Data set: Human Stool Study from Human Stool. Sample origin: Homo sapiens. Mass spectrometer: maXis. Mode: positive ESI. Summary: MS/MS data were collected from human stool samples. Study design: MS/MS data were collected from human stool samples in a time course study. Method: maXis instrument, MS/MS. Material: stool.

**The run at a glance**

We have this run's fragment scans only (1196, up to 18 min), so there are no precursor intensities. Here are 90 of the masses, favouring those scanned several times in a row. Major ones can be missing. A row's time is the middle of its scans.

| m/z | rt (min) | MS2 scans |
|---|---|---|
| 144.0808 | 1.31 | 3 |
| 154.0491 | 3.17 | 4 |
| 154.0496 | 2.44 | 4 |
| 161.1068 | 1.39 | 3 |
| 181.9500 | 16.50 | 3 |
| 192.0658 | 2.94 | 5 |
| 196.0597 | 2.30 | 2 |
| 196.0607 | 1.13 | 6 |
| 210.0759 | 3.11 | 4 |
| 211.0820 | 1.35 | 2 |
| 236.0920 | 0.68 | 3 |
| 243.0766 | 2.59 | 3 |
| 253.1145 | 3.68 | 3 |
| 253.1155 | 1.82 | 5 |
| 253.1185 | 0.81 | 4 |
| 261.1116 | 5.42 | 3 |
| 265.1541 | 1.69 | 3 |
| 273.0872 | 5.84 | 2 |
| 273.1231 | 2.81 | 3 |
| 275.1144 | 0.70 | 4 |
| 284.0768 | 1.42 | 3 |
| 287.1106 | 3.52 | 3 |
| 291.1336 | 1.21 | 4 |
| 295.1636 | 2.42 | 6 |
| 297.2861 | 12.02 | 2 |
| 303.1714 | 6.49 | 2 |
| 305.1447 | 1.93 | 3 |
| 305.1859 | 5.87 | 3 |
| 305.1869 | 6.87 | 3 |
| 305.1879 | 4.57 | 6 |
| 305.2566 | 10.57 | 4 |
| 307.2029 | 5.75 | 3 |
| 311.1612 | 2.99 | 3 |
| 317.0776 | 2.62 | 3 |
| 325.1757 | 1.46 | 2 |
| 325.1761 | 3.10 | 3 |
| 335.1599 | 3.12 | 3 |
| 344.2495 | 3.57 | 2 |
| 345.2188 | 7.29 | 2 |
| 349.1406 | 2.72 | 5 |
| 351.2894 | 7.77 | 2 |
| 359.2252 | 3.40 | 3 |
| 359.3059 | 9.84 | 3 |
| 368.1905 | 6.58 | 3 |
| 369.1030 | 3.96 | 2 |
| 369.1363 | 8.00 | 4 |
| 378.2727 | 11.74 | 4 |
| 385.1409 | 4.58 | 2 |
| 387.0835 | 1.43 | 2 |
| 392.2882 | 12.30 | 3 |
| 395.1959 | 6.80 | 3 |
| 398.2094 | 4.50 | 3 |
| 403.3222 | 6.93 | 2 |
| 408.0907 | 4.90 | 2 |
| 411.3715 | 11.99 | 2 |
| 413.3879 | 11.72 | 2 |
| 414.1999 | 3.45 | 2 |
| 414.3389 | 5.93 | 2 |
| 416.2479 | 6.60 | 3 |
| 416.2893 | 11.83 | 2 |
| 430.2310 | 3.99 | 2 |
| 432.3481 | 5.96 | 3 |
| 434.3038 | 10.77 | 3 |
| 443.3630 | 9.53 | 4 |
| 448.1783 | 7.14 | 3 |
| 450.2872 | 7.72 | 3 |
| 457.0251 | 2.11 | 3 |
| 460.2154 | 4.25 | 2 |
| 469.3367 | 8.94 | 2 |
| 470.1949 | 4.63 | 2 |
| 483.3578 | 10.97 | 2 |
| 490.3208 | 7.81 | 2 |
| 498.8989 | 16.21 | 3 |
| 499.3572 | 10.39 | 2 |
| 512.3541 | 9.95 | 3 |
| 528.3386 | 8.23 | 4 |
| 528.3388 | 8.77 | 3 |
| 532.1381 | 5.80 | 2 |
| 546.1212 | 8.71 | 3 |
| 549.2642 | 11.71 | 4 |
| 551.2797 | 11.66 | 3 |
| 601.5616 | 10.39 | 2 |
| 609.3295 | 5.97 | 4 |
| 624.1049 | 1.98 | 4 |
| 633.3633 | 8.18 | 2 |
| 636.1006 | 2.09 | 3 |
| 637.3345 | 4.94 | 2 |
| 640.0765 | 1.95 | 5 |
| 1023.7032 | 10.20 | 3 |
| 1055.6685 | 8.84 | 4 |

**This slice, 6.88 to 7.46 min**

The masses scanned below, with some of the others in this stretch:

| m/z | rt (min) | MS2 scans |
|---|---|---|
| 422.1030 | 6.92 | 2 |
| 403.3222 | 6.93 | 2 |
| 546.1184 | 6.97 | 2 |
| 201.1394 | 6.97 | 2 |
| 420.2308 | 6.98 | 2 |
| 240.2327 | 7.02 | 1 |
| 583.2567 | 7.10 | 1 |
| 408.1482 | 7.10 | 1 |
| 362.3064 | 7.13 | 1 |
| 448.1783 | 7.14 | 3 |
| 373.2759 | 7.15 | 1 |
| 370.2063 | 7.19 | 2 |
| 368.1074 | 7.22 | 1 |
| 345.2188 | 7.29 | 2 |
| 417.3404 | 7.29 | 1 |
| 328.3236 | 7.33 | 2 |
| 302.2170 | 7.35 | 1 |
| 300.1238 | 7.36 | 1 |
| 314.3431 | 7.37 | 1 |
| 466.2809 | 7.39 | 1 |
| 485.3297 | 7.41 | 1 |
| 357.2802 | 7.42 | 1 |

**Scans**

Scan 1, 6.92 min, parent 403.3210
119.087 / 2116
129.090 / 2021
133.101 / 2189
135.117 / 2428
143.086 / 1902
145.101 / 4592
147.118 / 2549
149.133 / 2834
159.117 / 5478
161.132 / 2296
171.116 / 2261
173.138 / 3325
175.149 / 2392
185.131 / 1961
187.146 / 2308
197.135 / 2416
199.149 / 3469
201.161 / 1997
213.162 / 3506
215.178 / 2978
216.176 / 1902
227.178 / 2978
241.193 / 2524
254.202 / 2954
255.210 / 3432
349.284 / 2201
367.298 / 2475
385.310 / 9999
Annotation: Ion formula C26H43O3+; adduct and structure open. Likely class: Steroids and steroid derivatives.
Peak formulas, by exact mass:
  119.087: C9H11+
  129.090: C7H13O2+
  133.101: C10H13+
  135.117: C10H15+
  143.086: C11H11+
  145.101: C11H13+
  147.118: C11H15+
  149.133: C11H17+
  159.117: C12H15+
  161.132: C12H17+
  171.116: C13H15+
  175.149: C13H19+
  185.131: C14H17+
  187.146: C14H19+
  197.135: C15H17+
  199.149: C15H19+
  213.162: C16H21+
  215.178: C16H23+
  227.178: C17H23+
  241.193: C18H25+
  255.210: C19H27+
  367.298: C26H39O+ loss of 2 H2O
  385.310: C26H41O2+ loss of H2O

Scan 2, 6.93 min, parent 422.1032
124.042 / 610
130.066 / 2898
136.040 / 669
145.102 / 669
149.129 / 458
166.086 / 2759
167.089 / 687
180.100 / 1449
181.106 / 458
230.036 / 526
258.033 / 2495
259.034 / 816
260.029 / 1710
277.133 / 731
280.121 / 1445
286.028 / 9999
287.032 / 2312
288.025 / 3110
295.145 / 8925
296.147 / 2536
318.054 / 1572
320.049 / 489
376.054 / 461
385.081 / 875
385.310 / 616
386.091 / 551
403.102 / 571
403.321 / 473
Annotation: [M+H]+ of C20H20ClNO7, probably O-Des[2-aminoethyl]-O-carboxymethyl dehydroamlodipine, CCOC(=O)c1c(COCC(=O)O)nc(C)c(C(=O)OC)c1-c1ccccc1Cl.
Peak formulas, by exact mass:
  130.066: C9H8N+
  136.040: C7H6NO2+
  145.102: C11H13+
  166.086: C9H12NO2+
  230.036: C13H9ClNO+
  258.033: C14H9ClNO2+
  280.121: C14H18NO5+
  286.028: C15H9ClNO3+
  318.054: C16H13ClNO4+
  320.049: C19H11ClNO2+
Candidates for C20H20ClNO7 [M+H]+, with the chance of each:
  O-Des[2-aminoethyl]-O-carboxymethyl dehydroamlodipine, CCOC(=O)c1c(COCC(=O)O)nc(C)c(C(=O)OC)c1-c1ccccc1Cl, p=0.71
  none of these, p=0.29

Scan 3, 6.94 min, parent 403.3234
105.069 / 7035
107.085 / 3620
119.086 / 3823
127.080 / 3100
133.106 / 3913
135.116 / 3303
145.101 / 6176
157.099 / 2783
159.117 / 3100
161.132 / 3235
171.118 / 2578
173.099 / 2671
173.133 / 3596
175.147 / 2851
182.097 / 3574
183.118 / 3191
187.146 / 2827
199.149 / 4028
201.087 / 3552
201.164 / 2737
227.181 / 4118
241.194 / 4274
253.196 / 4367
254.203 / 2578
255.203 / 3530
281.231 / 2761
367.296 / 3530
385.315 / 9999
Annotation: Best ion formula, uncertain: C26H43O3+.
Peak formulas, by exact mass:
  105.069: C8H9+
  107.085: C8H11+
  119.086: C9H11+
  135.116: C10H15+
  145.101: C11H13+
  159.117: C12H15+
  161.132: C12H17+
  171.118: C13H15+
  173.133: C13H17+
  175.147: C13H19+
  183.118: C14H15+
  199.149: C15H19+
  201.164: C15H21+
  227.181: C17H23+
  241.194: C18H25+
  367.296: C26H39O+ loss of 2 H2O

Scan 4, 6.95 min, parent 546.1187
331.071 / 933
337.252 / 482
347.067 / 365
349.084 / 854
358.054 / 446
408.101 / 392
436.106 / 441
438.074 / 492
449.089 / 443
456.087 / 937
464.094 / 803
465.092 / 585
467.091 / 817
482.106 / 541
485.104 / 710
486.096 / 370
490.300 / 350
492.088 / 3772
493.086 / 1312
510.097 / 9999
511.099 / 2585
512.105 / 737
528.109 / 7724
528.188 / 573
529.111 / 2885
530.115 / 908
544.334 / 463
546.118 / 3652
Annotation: C27H20N3O10+; most likely C27H19N3O10 as [M+H]+. No structure assigned.
Peak formulas, by exact mass:
  331.071: C19H11N2O4+
  436.106: C23H18NO8+
  449.089: C24H17O9+ loss of C3H3N3O
  456.087: C24H14N3O7+ loss of C3H6O3
  464.094: C24H18NO9+ loss of C3H2N2O
  465.092: C23H17N2O9+ loss of C4H3NO
  467.091: C26H15N2O7+ loss of CH5NO3
  485.104: C26H17N2O8+ loss of CH3NO2
  492.088: C27H14N3O7+ loss of 3 H2O
  493.086: C24H17N2O10+ loss of C3H3N
  510.097: C27H16N3O8+ loss of 2 H2O
  528.109: C27H18N3O9+ loss of H2O
  546.118: precursor

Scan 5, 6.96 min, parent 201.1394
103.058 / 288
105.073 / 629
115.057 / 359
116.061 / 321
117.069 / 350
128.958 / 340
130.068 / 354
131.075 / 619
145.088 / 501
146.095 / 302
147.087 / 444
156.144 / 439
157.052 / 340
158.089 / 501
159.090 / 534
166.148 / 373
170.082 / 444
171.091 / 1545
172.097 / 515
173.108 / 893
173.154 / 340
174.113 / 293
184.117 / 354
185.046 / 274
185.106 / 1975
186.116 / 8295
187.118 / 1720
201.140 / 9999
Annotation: C13H17N2+; most likely C13H16N2 as [M+H]+. No structure assigned.
Peak formulas, by exact mass:
  117.069: C9H9+ loss of C4H8N2
  171.091: C11H11N2+ loss of C2H6
  173.108: C11H13N2+ loss of C2H4
  185.106: C12H13N2+ loss of CH4
  201.140: precursor

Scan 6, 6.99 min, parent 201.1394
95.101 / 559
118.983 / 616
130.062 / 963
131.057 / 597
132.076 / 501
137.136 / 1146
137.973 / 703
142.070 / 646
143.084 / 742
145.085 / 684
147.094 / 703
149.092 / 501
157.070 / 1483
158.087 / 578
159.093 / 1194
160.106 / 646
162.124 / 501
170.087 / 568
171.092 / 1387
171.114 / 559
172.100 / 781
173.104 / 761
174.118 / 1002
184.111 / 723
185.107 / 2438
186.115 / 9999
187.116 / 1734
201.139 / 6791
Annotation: C13H17N2+; most likely C13H16N2 as [M+H]+. No structure assigned.
Peak formulas, by exact mass:
  159.093: C10H11N2+ loss of C3H6
  171.092: C11H11N2+ loss of C2H6
  184.111: C13H14N+ loss of NH3
  185.107: C12H13N2+ loss of CH4
  201.139: precursor

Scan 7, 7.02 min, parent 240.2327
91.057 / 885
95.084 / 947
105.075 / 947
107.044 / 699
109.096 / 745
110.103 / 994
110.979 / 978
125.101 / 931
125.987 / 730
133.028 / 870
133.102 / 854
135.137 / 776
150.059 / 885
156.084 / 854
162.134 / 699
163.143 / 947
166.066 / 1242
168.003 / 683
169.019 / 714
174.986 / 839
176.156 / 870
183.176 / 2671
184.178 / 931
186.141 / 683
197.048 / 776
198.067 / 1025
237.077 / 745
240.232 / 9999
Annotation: Best ion formula, uncertain: C15H30NO+.

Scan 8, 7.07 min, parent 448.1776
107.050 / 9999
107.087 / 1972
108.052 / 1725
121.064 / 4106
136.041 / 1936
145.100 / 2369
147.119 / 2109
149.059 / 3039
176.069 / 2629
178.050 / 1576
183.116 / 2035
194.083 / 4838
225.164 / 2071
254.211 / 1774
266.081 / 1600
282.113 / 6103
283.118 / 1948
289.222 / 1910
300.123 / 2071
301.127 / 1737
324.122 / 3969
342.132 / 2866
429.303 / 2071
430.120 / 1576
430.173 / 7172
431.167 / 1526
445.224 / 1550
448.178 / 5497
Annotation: Best ion formula, uncertain: C26H26NO6+. This scan alone may not settle the call.
Peak formulas, by exact mass:
  107.050: C7H7O+
  107.087: C8H11+
  121.064: C8H9O+
  136.041: C7H6NO2+
  145.100: C11H13+
  147.119: C11H15+
  149.059: C9H9O2+
  178.050: C9H8NO3+
  183.116: C14H15+
  194.083: C10H12NO3+
  225.164: C17H21+
  266.081: C16H12NO3+
  282.113: C17H16NO3+
  300.123: C17H18NO4+
  324.122: C19H18NO4+
  342.132: C19H20NO5+
  448.178: precursor

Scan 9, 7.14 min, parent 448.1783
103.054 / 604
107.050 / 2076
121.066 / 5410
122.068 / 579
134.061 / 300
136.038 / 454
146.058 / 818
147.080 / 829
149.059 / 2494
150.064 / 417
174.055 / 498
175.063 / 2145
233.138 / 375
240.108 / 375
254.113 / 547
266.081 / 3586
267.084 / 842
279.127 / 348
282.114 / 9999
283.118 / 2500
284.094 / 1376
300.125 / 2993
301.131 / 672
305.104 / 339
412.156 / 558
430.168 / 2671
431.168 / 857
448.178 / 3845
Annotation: C26H26NO6+; most likely C26H25NO6 as [M+H]+. No structure assigned.
Peak formulas, by exact mass:
  103.054: C8H7+
  107.050: C7H7O+
  121.066: C8H9O+
  136.038: C7H6NO2+
  146.058: C9H8NO+
  147.080: C10H11O+
  149.059: C9H9O2+
  174.055: C10H8NO2+
  266.081: C16H12NO3+
  282.114: C17H16NO3+
  284.094: C16H14NO4+
  300.125: C17H18NO4+
  412.156: C26H22NO4+ loss of 2 H2O
  430.168: C26H24NO5+ loss of H2O
  448.178: precursor

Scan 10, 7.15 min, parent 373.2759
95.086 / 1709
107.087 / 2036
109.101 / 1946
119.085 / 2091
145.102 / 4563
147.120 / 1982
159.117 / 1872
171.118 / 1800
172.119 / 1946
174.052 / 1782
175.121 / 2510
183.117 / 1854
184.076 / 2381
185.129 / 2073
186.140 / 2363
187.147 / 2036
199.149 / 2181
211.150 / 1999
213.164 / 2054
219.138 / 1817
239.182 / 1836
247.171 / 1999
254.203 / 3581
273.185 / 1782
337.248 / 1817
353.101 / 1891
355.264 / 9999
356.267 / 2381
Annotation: Ion formula C24H37O3+; adduct and structure open. Likely class: Steroids and steroid derivatives.
Peak formulas, by exact mass:
  95.086: C7H11+
  107.087: C8H11+
  109.101: C8H13+
  119.085: C9H11+
  145.102: C11H13+
  159.117: C12H15+
  171.118: C13H15+
  183.117: C14H15+
  187.147: C14H19+
  199.149: C15H19+
  211.150: C16H19+
  213.164: C16H21+
  219.138: C14H19O2+
  239.182: C18H23+
  247.171: C16H23O2+
  273.185: C18H25O2+
  355.264: C24H35O2+ loss of H2O

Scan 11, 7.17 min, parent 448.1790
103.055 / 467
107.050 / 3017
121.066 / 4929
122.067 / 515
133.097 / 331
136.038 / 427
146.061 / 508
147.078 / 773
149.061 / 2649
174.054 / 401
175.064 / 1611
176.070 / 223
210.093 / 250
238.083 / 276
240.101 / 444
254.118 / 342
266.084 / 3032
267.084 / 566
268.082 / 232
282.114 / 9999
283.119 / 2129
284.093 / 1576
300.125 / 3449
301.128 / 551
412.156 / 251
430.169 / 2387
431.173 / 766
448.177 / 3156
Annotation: C26H26NO6+; most likely C26H25NO6 as [M+H]+. No structure assigned.
Peak formulas, by exact mass:
  103.055: C8H7+
  107.050: C7H7O+
  121.066: C8H9O+
  136.038: C7H6NO2+
  146.061: C9H8NO+
  149.061: C9H9O2+
  174.054: C10H8NO2+
  240.101: C15H14NO2+
  266.084: C16H12NO3+
  267.084: C13H15O6+
  282.114: C17H16NO3+
  284.093: C16H14NO4+
  300.125: C17H18NO4+
  430.169: C26H24NO5+ loss of H2O
  448.177: precursor

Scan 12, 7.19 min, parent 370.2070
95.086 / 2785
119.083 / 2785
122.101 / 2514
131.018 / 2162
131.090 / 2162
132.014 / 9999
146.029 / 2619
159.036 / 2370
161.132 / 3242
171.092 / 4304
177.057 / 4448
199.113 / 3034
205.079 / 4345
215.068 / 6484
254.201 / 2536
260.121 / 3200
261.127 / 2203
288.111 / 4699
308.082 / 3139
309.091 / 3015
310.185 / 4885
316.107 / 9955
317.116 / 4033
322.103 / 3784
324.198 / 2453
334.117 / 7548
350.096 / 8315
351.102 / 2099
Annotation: Best ion formula, uncertain: C19H32NO4S+. This scan alone may not settle the call. Some main peaks are unassigned, so the spectrum may be mixed.

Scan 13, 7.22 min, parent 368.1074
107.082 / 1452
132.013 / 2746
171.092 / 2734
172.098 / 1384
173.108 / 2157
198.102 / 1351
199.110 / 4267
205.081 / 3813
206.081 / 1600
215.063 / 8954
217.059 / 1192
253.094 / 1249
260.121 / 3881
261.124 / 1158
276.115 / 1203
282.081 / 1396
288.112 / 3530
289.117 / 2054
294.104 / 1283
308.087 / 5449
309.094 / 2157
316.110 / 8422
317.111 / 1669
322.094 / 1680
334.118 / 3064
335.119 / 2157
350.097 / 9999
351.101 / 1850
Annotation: Ranked ion formulas (unconfirmed): C13H19N3NaO8+ 0.19. Losses from the precursor: H2O to 350.097, H2S to 334.118, C2H4O2 to 308.087.

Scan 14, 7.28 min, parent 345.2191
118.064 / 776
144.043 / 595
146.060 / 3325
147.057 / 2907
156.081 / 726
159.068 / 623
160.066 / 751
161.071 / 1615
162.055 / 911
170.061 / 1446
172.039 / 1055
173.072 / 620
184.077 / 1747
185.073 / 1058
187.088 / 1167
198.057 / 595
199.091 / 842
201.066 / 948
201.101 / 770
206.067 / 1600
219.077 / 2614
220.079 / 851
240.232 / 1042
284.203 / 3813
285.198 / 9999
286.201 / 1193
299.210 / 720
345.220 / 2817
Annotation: Best ion formula, uncertain: C20H29N2O3+. This scan alone may not settle the call.
Peak formulas, by exact mass:
  118.064: C8H8N+
  144.043: C9H6NO+
  146.060: C9H8NO+
  147.057: C8H7N2O+
  156.081: C11H10N+
  161.071: C9H9N2O+
  162.055: C9H8NO2+
  170.061: C11H8NO+
  172.039: C10H6NO2+
  173.072: C10H9N2O+
  184.077: C12H10NO+
  185.073: C11H9N2O+
  187.088: C11H11N2O+
  201.066: C11H9N2O2+
  201.101: C12H13N2O+
  219.077: C11H11N2O3+
  284.203: C19H26NO+ loss of CH3NO2
  285.198: C18H25N2O+ loss of C2H4O2
  299.210: C19H27N2O+ loss of CH2O2
  345.220: precursor

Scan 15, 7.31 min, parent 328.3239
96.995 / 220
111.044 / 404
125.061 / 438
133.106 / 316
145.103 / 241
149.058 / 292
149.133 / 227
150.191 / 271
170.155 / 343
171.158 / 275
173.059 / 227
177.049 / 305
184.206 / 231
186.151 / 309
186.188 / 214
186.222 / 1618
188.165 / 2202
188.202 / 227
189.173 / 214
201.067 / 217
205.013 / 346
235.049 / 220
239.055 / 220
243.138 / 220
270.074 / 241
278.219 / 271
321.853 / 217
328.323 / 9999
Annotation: Best ion formula, uncertain: C20H42NO2+. This scan alone may not settle the call.
Peak formulas, by exact mass:
  149.133: C11H17+
  170.155: C10H20NO+
  184.206: C12H26N+
  186.151: C10H20NO2+
  186.222: C12H28N+
  188.165: C10H22NO2+
  188.202: C11H26NO+
  328.323: precursor

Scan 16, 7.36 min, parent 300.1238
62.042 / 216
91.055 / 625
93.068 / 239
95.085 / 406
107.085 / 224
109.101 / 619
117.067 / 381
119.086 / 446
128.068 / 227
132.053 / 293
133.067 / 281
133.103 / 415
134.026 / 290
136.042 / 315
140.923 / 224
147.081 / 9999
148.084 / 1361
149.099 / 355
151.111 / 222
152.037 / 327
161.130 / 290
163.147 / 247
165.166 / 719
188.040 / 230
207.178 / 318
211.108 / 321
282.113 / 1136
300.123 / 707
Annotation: Best ion formula, uncertain: C17H18NO4+.
Peak formulas, by exact mass:
  91.055: C7H7+
  95.085: C7H11+
  109.101: C8H13+
  119.086: C9H11+
  133.103: C10H13+
  147.081: C10H11O+
  282.113: C17H16NO3+ loss of H2O
  300.123: precursor

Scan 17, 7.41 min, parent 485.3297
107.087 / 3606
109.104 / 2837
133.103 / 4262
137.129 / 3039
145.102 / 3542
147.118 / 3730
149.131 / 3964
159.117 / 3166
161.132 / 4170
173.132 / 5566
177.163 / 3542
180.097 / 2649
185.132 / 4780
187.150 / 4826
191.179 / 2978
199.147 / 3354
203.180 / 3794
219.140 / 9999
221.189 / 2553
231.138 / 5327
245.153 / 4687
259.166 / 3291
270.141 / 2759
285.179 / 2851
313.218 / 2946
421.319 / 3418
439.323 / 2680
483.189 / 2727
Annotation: Losses from the precursor: CH2O2 to 439.323. Low-mass fragments fit 107.087 C8H11+.

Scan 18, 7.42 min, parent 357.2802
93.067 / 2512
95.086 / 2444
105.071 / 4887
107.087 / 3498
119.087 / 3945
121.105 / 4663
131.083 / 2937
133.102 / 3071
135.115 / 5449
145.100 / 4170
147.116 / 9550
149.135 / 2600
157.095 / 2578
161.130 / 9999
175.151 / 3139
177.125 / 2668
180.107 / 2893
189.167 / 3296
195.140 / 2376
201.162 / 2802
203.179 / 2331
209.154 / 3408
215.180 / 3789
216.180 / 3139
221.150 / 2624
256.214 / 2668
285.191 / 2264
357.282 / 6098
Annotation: Best ion formula, uncertain: C24H37O2+.
Peak formulas, by exact mass:
  95.086: C7H11+
  105.071: C8H9+
  107.087: C8H11+
  119.087: C9H11+
  133.102: C10H13+
  135.115: C10H15+
  145.100: C11H13+
  147.116: C11H15+
  149.135: C11H17+
  195.140: C12H19O2+
  201.162: C15H21+
  203.179: C15H23+
  209.154: C13H21O2+
  215.180: C16H23+
  357.282: precursor

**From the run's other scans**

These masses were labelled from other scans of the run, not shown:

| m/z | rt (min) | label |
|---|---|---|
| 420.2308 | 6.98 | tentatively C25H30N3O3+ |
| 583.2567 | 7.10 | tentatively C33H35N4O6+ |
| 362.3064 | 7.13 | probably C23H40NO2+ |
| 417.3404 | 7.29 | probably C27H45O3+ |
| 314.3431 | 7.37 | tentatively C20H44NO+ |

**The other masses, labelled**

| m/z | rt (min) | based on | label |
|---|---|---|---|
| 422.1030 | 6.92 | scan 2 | likely O-Des[2-aminoethyl]-O-carboxymethyl dehydroamlodipine, C20H20ClNO7 [M+H]+ |
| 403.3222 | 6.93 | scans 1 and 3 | C26H43O3+ |
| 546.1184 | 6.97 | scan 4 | probably C27H19N3O10 [M+H]+ |
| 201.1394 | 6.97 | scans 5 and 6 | probably C13H16N2 [M+H]+ |
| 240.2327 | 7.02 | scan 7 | tentatively C15H30NO+ |
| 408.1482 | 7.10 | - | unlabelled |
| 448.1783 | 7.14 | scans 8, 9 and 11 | probably C26H25NO6 [M+H]+ |
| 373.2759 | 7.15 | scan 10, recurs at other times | C24H37O3+ (perhaps background, or a peak's tail) |
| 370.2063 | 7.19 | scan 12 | tentatively C19H32NO4S+ (the spectrum may be mixed) |
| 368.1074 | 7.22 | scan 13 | unlabelled |
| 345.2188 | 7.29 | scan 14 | tentatively C20H29N2O3+ |
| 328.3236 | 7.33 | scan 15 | tentatively C20H42NO2+ |
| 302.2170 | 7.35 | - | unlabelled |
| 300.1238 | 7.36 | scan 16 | tentatively C17H18NO4+ |
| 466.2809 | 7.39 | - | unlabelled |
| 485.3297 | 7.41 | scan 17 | unlabelled |
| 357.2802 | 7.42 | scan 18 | tentatively C24H37O2+ |